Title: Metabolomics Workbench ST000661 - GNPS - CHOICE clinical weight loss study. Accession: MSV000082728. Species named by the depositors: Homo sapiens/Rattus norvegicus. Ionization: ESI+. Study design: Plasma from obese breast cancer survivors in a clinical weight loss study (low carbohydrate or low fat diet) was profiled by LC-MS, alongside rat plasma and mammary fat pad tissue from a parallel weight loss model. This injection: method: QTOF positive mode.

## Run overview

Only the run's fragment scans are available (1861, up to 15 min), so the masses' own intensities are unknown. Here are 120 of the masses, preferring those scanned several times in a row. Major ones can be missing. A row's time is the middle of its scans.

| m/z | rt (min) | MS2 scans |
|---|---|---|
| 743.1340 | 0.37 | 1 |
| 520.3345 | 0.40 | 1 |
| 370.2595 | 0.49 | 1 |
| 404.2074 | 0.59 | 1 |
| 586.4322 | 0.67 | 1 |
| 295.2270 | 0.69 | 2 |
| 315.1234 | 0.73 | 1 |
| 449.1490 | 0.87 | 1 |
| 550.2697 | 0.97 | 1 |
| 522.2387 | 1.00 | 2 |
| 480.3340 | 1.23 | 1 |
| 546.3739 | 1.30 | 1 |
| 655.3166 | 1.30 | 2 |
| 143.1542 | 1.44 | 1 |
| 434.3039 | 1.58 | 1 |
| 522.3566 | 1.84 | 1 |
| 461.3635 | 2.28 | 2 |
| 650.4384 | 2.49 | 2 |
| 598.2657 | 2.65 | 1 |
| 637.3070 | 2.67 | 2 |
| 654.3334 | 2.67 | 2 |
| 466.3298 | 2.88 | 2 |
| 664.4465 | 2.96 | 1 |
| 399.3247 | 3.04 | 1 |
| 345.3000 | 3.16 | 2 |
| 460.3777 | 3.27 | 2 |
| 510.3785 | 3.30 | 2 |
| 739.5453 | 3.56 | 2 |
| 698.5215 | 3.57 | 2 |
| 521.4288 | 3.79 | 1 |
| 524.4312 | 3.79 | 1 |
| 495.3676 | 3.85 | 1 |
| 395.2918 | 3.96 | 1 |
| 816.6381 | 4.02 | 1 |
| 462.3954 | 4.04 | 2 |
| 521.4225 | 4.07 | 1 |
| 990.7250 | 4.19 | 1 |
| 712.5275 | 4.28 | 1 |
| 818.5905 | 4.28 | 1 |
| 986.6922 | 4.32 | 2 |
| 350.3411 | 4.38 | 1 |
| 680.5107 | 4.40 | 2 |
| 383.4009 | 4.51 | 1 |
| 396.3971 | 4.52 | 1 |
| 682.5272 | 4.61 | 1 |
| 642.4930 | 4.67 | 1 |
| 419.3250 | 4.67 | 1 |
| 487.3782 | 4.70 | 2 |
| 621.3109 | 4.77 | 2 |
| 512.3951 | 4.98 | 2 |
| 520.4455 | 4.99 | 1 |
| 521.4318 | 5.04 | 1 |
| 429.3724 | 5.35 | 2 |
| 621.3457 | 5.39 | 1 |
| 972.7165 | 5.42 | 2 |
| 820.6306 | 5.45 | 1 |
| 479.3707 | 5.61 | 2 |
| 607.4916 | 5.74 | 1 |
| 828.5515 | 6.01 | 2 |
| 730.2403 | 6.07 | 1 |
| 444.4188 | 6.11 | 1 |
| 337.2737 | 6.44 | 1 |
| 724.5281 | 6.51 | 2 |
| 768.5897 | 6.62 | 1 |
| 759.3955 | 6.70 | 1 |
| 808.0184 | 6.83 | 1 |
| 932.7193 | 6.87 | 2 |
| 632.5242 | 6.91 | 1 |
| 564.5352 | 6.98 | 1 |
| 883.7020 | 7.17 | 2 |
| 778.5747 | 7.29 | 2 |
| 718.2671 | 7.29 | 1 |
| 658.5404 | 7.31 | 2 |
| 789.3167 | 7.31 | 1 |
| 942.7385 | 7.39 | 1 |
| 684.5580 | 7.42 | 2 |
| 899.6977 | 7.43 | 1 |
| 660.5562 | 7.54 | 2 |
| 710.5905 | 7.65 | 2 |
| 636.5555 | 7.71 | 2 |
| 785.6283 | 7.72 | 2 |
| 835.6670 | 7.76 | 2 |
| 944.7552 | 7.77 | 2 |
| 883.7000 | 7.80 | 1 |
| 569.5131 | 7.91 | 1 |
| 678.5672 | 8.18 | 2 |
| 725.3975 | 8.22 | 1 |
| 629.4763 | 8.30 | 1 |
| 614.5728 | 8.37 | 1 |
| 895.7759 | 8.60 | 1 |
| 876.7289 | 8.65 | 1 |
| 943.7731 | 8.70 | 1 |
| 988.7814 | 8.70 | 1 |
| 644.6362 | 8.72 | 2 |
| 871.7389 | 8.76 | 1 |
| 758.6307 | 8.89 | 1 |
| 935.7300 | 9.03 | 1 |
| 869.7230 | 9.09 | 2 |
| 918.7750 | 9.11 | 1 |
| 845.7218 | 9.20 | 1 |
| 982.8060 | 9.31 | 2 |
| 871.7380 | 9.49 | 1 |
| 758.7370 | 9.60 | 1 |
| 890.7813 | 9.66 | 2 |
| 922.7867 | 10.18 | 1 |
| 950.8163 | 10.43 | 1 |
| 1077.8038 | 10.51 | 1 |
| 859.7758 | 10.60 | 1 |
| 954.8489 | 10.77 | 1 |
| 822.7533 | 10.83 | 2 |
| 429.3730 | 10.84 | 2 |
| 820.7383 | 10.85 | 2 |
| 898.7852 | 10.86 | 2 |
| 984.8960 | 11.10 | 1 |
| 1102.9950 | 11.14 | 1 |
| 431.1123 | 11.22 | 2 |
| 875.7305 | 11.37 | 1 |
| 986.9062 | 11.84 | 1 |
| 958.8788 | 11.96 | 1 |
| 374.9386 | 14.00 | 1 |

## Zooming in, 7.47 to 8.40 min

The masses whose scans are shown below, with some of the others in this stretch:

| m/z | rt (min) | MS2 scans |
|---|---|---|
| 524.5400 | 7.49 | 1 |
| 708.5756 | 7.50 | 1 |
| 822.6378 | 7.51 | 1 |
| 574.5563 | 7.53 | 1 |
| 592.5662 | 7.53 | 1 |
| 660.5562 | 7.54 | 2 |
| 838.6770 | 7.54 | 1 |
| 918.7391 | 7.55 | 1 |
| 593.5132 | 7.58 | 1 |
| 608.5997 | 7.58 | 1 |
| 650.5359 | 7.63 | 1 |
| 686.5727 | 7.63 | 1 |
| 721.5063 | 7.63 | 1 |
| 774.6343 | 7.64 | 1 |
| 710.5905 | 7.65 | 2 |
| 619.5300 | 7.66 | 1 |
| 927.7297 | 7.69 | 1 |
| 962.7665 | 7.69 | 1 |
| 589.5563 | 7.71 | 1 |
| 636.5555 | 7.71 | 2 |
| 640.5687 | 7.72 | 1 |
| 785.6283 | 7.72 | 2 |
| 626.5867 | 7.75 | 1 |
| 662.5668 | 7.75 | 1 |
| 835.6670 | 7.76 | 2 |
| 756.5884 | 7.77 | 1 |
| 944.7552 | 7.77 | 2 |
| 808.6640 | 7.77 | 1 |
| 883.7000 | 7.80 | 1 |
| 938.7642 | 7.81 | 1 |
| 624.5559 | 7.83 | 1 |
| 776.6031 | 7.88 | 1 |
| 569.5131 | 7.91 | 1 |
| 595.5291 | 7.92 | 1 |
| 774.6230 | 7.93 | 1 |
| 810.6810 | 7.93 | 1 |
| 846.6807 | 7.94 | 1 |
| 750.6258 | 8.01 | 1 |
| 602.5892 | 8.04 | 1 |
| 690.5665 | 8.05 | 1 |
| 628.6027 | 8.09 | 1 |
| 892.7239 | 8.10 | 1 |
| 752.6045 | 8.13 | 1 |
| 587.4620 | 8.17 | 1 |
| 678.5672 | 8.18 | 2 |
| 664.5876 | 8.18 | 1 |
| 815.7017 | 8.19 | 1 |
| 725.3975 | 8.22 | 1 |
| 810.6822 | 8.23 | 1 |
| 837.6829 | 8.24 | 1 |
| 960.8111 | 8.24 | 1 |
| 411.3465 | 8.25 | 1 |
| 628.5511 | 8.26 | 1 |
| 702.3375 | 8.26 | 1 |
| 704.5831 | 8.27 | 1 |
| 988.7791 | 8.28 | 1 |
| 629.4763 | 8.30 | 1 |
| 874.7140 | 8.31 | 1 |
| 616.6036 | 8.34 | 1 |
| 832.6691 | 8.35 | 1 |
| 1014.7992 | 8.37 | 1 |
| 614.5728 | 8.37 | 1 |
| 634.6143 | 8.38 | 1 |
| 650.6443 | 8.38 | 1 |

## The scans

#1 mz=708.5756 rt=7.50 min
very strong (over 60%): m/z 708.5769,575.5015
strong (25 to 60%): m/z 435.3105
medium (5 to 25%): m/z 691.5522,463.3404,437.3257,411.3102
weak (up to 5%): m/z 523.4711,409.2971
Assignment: Composition C42H78NO7+; not identified further.
Fragment ions: 409.2971 = C24H41O5+; 411.3102 = C24H43O5+; 435.3105 = C26H43O5+; 437.3257 = C26H45O5+; 463.3404 = C28H47O5+; 523.4711 = C33H63O4+; 575.5015 = C37H67O4+; 691.5522 = C42H75O7+; 708.5769 = precursor

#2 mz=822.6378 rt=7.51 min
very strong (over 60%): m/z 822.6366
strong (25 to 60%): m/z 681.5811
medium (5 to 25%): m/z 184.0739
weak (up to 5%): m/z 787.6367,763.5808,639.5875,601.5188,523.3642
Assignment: A weak lead: PC O-40:5, C48H88NO7P, [M+H]+.
Fragment ions: 184.0739 = C5H15NO4P+; 601.5188 = C39H69O4+; 822.6366 = precursor

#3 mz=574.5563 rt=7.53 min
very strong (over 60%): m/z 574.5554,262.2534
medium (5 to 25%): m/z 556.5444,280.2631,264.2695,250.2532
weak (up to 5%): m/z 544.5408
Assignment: Composition C38H72NO2+; not identified further.
Fragment ions: 250.2532 = C17H32N+; 262.2534 = C18H32N+; 264.2695 = C18H34N+; 280.2631 = C18H34NO+; 556.5444 = C38H70NO+; 574.5554 = precursor

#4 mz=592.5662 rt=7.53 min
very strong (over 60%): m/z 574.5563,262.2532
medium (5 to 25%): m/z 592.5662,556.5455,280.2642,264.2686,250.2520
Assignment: A weak lead: Cer 38:2;O2, C38H73NO3, [M+H]+.
Fragment ions: 250.2520 = C17H32N+; 262.2532 = C18H32N+; 264.2686 = C18H34N+; 280.2642 = C18H34NO+; 556.5455 = C38H70NO+; 574.5563 = C38H72NO2+; 592.5662 = precursor

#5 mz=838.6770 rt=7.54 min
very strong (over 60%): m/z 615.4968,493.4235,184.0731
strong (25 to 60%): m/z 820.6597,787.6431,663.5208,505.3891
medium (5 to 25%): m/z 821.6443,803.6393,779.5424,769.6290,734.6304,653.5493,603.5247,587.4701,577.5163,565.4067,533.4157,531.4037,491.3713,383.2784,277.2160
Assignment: Tentative composition C46H94N3NaO6P+. Another ion of the same compound would help confirm this.

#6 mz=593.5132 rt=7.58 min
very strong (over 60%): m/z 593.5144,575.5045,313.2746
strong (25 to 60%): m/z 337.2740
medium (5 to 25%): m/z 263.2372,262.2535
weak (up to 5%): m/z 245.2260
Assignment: Likely formula C37H68O5 ([M+H]+, ion C37H69O5+). Class: Glycerolipids.
Fragment ions: 245.2260 = C18H29+; 263.2372 = C18H31O+; 313.2746 = C19H37O3+; 337.2740 = C21H37O3+; 575.5045 = C37H67O4+; 593.5144 = precursor

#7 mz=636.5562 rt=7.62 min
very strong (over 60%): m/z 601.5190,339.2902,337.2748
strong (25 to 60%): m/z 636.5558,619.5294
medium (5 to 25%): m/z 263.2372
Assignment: Lipid: DG 18:1_18:2 (C39H70O5, [M+NH4]+).
Fragment ions: 263.2372 = C18H31O+; 337.2748 = C21H37O3+; 339.2902 = C21H39O3+; 601.5190 = C39H69O4+; 619.5294 = C39H71O5+; 636.5558 = precursor

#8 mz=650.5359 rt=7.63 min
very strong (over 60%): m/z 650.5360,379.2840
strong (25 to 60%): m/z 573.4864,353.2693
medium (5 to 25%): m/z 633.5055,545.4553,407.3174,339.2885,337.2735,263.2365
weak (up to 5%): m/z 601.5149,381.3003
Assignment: Likely formula C39H68O6 ([M+NH4]+, ion C39H72NO6+).
Fragment ions: 263.2365 = C18H31O+; 337.2735 = C21H37O3+; 339.2885 = C21H39O3+; 353.2693 = C21H37O4+; 379.2840 = C23H39O4+; 381.3003 = C23H41O4+; 407.3174 = C25H43O4+; 545.4553 = C35H61O4+; 573.4864 = C37H65O4+; 650.5360 = precursor

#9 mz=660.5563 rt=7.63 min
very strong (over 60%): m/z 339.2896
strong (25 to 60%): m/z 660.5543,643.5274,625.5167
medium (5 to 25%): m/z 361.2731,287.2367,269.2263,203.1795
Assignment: DG 18:1_20:4, C41H70O5, [M+NH4]+; diacylglycerol by its class-specific fragments.
Fragment ions: 203.1795 = C15H23+; 269.2263 = C20H29+; 287.2367 = C20H31O+; 339.2896 = C21H39O3+; 361.2731 = C23H37O3+; 625.5167 = C41H69O4+; 643.5274 = C41H71O5+; 660.5543 = precursor

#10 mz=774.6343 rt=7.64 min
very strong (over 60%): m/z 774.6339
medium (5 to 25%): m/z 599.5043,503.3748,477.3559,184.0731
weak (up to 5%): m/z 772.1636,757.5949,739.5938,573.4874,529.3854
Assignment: [M+H]+ of PC O-36:1, C44H88NO7P (rule-based lipid annotation).
Fragment ions: 184.0731 = C5H15NO4P+; 774.6339 = precursor

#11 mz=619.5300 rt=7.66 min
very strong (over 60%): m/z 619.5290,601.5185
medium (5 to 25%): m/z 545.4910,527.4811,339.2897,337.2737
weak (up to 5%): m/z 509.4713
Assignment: Appears at about the same time as scan 7, and the two masses fit one molecule, C39H70O5, as [M+NH4]+ there and [M+H]+ here. The ion is then C39H71O5+.
Fragment ions: 337.2737 = C21H37O3+; 339.2897 = C21H39O3+; 509.4713 = C36H61O+; 527.4811 = C36H63O2+; 545.4910 = C36H65O3+; 601.5185 = C39H69O4+; 619.5290 = precursor

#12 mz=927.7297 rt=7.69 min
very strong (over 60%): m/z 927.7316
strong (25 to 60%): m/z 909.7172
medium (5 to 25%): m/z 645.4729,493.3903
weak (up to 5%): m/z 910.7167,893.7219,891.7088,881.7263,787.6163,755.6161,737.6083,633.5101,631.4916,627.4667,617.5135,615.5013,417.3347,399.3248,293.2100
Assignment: Tentative composition C57H99O9+.
Fragment ions: 293.2100 = C18H29O3+; 399.3248 = C27H43O2+; 417.3347 = C27H45O3+; 493.3903 = C30H53O5+; 615.5013 = C39H67O5+; 617.5135 = C39H69O5+; 631.4916 = C39H67O6+; 633.5101 = C39H69O6+; 645.4729 = C39H65O7+; 737.6083 = C48H81O5+; 755.6161 = C48H83O6+; 881.7263 = C56H97O7+; 891.7088 = C57H95O7+; 909.7172 = C57H97O8+; 927.7316 = precursor

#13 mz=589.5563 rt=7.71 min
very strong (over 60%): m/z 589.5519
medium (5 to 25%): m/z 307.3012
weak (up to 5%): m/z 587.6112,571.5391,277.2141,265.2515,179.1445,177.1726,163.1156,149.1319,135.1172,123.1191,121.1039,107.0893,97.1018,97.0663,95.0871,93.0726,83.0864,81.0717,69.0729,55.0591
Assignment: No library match. Formula candidates: C39H73O3+, score 0.38. Small ions: 149.1319 C11H17+, 135.1172 C10H15+, 97.1018 C7H13+, 83.0864 C6H11+.

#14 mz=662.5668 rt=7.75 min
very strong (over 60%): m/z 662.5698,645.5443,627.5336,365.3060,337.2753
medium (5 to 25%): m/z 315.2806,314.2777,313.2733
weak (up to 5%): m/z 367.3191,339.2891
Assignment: Tentative composition C41H76NO5+.
Fragment ions: 313.2733 = C19H37O3+; 337.2753 = C21H37O3+; 339.2891 = C21H39O3+; 365.3060 = C23H41O3+; 367.3191 = C23H43O3+; 627.5336 = C41H71O4+; 645.5443 = C41H73O5+; 662.5698 = precursor

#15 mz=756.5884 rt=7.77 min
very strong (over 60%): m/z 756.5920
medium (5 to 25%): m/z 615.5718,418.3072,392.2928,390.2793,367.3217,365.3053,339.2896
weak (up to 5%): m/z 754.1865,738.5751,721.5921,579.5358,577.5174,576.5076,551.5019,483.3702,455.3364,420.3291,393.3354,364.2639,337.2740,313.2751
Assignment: Likely formula C43H82NO7P ([M+H]+, ion C43H83NO7P+).
Fragment ions: 313.2751 = C19H37O3+; 337.2740 = C21H37O3+; 339.2896 = C21H39O3+; 365.3053 = C23H41O3+; 367.3217 = C23H43O3+; 392.2928 = C20H43NO4P+; 393.3354 = C25H45O3+; 418.3072 = C22H45NO4P+; 551.5019 = C35H67O4+; 577.5174 = C37H69O4+; 579.5358 = C37H71O4+; 615.5718 = C41H75O3+; 756.5920 = precursor

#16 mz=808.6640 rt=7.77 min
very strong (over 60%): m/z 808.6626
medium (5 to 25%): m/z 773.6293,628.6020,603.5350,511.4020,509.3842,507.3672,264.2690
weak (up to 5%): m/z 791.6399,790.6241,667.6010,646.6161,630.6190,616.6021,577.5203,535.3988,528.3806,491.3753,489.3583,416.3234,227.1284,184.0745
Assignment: Fragments are those of a hexosylceramide. Mass fits HexCer 18:1;O2/24:2, C48H89NO8, as [M+H]+.
Fragment ions: 227.1284 = C12H19O4+; 264.2690 = C18H34N+; 491.3753 = C30H51O5+; 507.3672 = C30H51O6+; 509.3842 = C30H53O6+; 511.4020 = C30H55O6+; 535.3988 = C32H55O6+; 577.5203 = C37H69O4+; 603.5350 = C39H71O4+; 616.6021 = C41H78NO2+; 628.6020 = C42H78NO2+; 630.6190 = C42H80NO2+; 646.6161 = C42H80NO3+; 667.6010 = C45H79O3+; 773.6293 = C48H85O7+; 791.6399 = C48H87O8+; 808.6626 = precursor

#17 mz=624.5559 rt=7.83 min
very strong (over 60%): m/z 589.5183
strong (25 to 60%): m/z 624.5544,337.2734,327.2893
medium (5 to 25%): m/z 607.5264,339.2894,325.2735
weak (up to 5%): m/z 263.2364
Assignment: Level 3: DG 17:0_18:2 | C38H70O5 | [M+NH4]+. Chain lengths come from the fragments; sn-positions and double-bond positions are open.
Fragment ions: 263.2364 = C18H31O+; 325.2735 = C20H37O3+; 327.2893 = C20H39O3+; 337.2734 = C21H37O3+; 339.2894 = C21H39O3+; 589.5183 = C38H69O4+; 624.5544 = precursor

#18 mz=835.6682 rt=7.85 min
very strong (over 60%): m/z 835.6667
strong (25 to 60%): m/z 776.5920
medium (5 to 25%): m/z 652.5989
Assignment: [M+Na]+ of SM 42:2;O2, C47H93N2O6P.
Fragment ions: 776.5920 = C44H84NNaO6P+; 835.6667 = precursor

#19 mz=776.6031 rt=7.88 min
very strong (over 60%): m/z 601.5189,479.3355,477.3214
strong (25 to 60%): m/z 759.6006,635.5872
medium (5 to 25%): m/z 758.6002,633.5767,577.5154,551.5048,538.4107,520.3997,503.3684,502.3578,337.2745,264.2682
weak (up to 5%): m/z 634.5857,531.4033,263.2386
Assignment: Tentative composition C46H82NO8+.
Fragment ions: 263.2386 = C18H31O+; 264.2682 = C18H34N+; 337.2745 = C21H37O3+; 477.3214 = C28H45O6+; 479.3355 = C28H47O6+; 520.3997 = C31H54NO5+; 531.4033 = C33H55O5+; 538.4107 = C31H56NO6+; 551.5048 = C35H67O4+; 601.5189 = C39H69O4+; 759.6006 = C46H81NO7+•

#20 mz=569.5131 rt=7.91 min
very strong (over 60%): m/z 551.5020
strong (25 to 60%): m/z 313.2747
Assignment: Tentative composition C35H69O5+.
Fragment ions: 313.2747 = C19H37O3+; 551.5020 = C35H67O4+

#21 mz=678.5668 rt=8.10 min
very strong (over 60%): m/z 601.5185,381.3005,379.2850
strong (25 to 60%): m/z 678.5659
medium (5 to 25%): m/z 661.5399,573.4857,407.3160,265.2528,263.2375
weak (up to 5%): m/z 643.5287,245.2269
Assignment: Tentative composition C41H76NO6+.
Fragment ions: 245.2269 = C18H29+; 263.2375 = C18H31O+; 265.2528 = C18H33O+; 379.2850 = C23H39O4+; 381.3005 = C23H41O4+; 407.3160 = C25H43O4+; 573.4857 = C37H65O4+; 601.5185 = C39H69O4+; 643.5287 = C41H71O5+; 661.5399 = C41H73O6+; 678.5659 = precursor

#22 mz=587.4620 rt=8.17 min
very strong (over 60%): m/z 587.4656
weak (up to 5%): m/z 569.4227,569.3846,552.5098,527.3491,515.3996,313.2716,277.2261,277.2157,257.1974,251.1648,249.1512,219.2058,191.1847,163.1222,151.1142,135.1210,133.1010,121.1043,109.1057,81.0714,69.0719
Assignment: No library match. No formula scored well. Small ions: 133.1010 C10H13+.

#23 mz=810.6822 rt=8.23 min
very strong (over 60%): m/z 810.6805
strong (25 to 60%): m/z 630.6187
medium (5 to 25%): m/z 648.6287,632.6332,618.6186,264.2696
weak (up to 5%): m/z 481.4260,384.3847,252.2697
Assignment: HexCer 18:1;O2/24:1, C48H91NO8, [M+H]+; hexosylceramide by its class-specific fragments.
Fragment ions: 252.2697 = C17H34N+; 264.2696 = C18H34N+; 384.3847 = C24H50NO2+; 481.4260 = C30H57O4+; 618.6186 = C41H80NO2+; 630.6187 = C42H80NO2+; 632.6332 = C42H82NO2+; 648.6287 = C42H82NO3+; 810.6805 = precursor

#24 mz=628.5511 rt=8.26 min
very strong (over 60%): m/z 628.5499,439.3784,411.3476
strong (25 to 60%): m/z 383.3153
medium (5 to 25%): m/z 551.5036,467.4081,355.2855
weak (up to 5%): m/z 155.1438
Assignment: Lipid: TG 34:0 (C37H70O6, [M+NH4]+). Only the total of carbons and double bonds is known.
Fragment ions: 155.1438 = C10H19O+; 355.2855 = C21H39O4+; 383.3153 = C23H43O4+; 411.3476 = C25H47O4+; 439.3784 = C27H51O4+; 467.4081 = C29H55O4+; 551.5036 = C35H67O4+; 628.5499 = precursor

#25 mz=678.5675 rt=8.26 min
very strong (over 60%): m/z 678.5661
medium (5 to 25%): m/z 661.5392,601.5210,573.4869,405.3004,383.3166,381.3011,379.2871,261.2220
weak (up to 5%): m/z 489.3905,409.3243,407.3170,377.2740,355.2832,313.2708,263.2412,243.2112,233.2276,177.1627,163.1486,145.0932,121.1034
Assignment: Lipid: TG 38:3 (C41H72O6, [M+NH4]+). Sum composition; the individual chains are not resolved.
Fragment ions: 163.1486 = C12H19+; 233.2276 = C17H29+; 243.2112 = C18H27+; 261.2220 = C18H29O+; 355.2832 = C21H39O4+; 379.2871 = C23H39O4+; 381.3011 = C23H41O4+; 383.3166 = C23H43O4+; 405.3004 = C25H41O4+; 407.3170 = C25H43O4+; 573.4869 = C37H65O4+; 601.5210 = C39H69O4+; 661.5392 = C41H73O6+; 678.5661 = precursor

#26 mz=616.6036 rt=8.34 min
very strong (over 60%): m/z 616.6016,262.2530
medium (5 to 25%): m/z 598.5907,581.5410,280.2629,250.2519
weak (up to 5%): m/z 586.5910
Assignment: Composition C41H78NO2+; not identified further.
Fragment ions: 250.2519 = C17H32N+; 262.2530 = C18H32N+; 280.2629 = C18H34NO+; 586.5910 = C40H76NO+; 598.5907 = C41H76NO+; 616.6016 = precursor

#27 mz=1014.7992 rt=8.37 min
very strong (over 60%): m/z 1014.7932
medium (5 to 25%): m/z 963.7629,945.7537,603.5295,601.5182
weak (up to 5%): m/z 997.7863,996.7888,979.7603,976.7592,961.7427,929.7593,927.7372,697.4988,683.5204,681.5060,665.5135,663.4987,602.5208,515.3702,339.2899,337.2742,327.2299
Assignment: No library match. No formula scored well. Losses from the precursor: H2O to 996.7888, H2O + NH3 to 979.7603.

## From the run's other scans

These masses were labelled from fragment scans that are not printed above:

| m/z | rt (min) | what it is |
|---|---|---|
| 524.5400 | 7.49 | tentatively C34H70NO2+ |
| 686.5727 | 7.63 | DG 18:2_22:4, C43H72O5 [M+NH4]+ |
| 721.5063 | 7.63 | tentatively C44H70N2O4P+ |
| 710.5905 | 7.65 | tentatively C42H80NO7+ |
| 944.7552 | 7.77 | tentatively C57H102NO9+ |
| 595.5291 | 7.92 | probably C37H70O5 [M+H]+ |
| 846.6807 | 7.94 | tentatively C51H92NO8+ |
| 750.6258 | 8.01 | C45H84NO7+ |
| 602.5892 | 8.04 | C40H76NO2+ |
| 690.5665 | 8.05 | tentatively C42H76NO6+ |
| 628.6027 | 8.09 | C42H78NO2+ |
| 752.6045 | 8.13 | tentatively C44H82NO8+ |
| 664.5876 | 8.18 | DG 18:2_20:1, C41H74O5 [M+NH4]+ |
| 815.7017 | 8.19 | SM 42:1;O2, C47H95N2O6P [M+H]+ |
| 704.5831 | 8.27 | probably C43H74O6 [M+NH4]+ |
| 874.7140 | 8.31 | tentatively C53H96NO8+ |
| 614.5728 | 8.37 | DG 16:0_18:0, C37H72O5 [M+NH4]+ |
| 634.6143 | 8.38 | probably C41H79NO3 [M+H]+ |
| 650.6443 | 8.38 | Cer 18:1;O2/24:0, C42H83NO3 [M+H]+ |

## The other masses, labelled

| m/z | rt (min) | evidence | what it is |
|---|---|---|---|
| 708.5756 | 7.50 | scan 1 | C42H78NO7+ |
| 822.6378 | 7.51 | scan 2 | tentatively PC O-40:5, C48H88NO7P [M+H]+ |
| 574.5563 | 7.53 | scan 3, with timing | probably [M+H-H2O]+ of the molecule that gives 592.5662 (tentatively Cer 38:2;O2) |
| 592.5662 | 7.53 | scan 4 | tentatively Cer 38:2;O2, C38H73NO3 [M+H]+ |
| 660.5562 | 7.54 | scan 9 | DG 18:1_20:4, C41H70O5 [M+NH4]+ |
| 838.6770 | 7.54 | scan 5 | tentatively C46H94N3NaO6P+ |
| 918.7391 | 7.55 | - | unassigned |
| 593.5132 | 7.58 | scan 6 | probably C37H68O5 [M+H]+ |
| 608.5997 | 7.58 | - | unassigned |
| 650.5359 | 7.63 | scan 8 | probably C39H68O6 [M+NH4]+ |
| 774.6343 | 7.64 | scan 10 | PC O-36:1, C44H88NO7P [M+H]+ |
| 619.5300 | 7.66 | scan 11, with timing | probably [M+H]+ of the molecule that gives 636.5555 (DG 18:1_18:2) |
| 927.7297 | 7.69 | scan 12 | tentatively C57H99O9+ |
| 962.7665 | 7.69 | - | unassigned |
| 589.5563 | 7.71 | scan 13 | unassigned |
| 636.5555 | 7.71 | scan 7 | DG 18:1_18:2, C39H70O5 [M+NH4]+ |
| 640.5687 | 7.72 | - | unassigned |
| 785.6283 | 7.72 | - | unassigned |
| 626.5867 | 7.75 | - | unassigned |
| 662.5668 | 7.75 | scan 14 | tentatively C41H76NO5+ |
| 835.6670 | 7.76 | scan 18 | SM 42:2;O2, C47H93N2O6P [M+Na]+ |
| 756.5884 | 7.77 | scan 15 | probably C43H82NO7P [M+H]+ |
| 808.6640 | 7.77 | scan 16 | HexCer 18:1;O2/24:2, C48H89NO8 [M+H]+ |
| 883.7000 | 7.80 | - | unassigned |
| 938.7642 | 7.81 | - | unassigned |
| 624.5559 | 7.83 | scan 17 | DG 17:0_18:2, C38H70O5 [M+NH4]+ |
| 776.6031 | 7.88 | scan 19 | tentatively C46H82NO8+ |
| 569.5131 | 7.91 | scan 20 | tentatively C35H69O5+ |
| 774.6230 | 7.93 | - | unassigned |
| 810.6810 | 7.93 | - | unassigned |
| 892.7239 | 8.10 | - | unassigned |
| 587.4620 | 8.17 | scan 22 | unassigned |
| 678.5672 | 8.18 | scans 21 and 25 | TG 38:3, C41H72O6 [M+NH4]+ |
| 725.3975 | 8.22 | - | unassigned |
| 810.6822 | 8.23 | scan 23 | HexCer 18:1;O2/24:1, C48H91NO8 [M+H]+ |
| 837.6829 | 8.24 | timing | probably [M+Na]+ of the molecule that gives 815.7017 (SM 42:1;O2) |
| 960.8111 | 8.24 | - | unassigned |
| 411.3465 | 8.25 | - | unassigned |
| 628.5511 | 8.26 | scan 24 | TG 34:0, C37H70O6 [M+NH4]+ |
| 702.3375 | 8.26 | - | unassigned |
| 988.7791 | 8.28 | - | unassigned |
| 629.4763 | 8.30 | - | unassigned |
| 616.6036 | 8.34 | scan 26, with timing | probably [M+H-H2O]+ of the molecule that gives 634.6143 (C41H79NO3) |
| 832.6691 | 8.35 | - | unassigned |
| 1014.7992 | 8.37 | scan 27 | unassigned |

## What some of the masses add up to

- At 7.53 min, 2 masses probably come from one molecule, tentatively Cer 38:2;O2 (C38H73NO3): 592.5662 [M+H]+ and 574.5563 [M+H-H2O]+.
- At 7.71 min, 2 masses probably come from one molecule, DG 18:1_18:2 (C39H70O5): 636.5555 [M+NH4]+ and 619.5300 [M+H]+.
- At 8.19 min, 2 masses probably come from one molecule, SM 42:1;O2 (C47H95N2O6P): 815.7017 [M+H]+ and 837.6829 [M+Na]+.
- At 8.38 min, 2 masses probably come from one molecule, C41H79NO3: 634.6143 [M+H]+ and 616.6036 [M+H-H2O]+.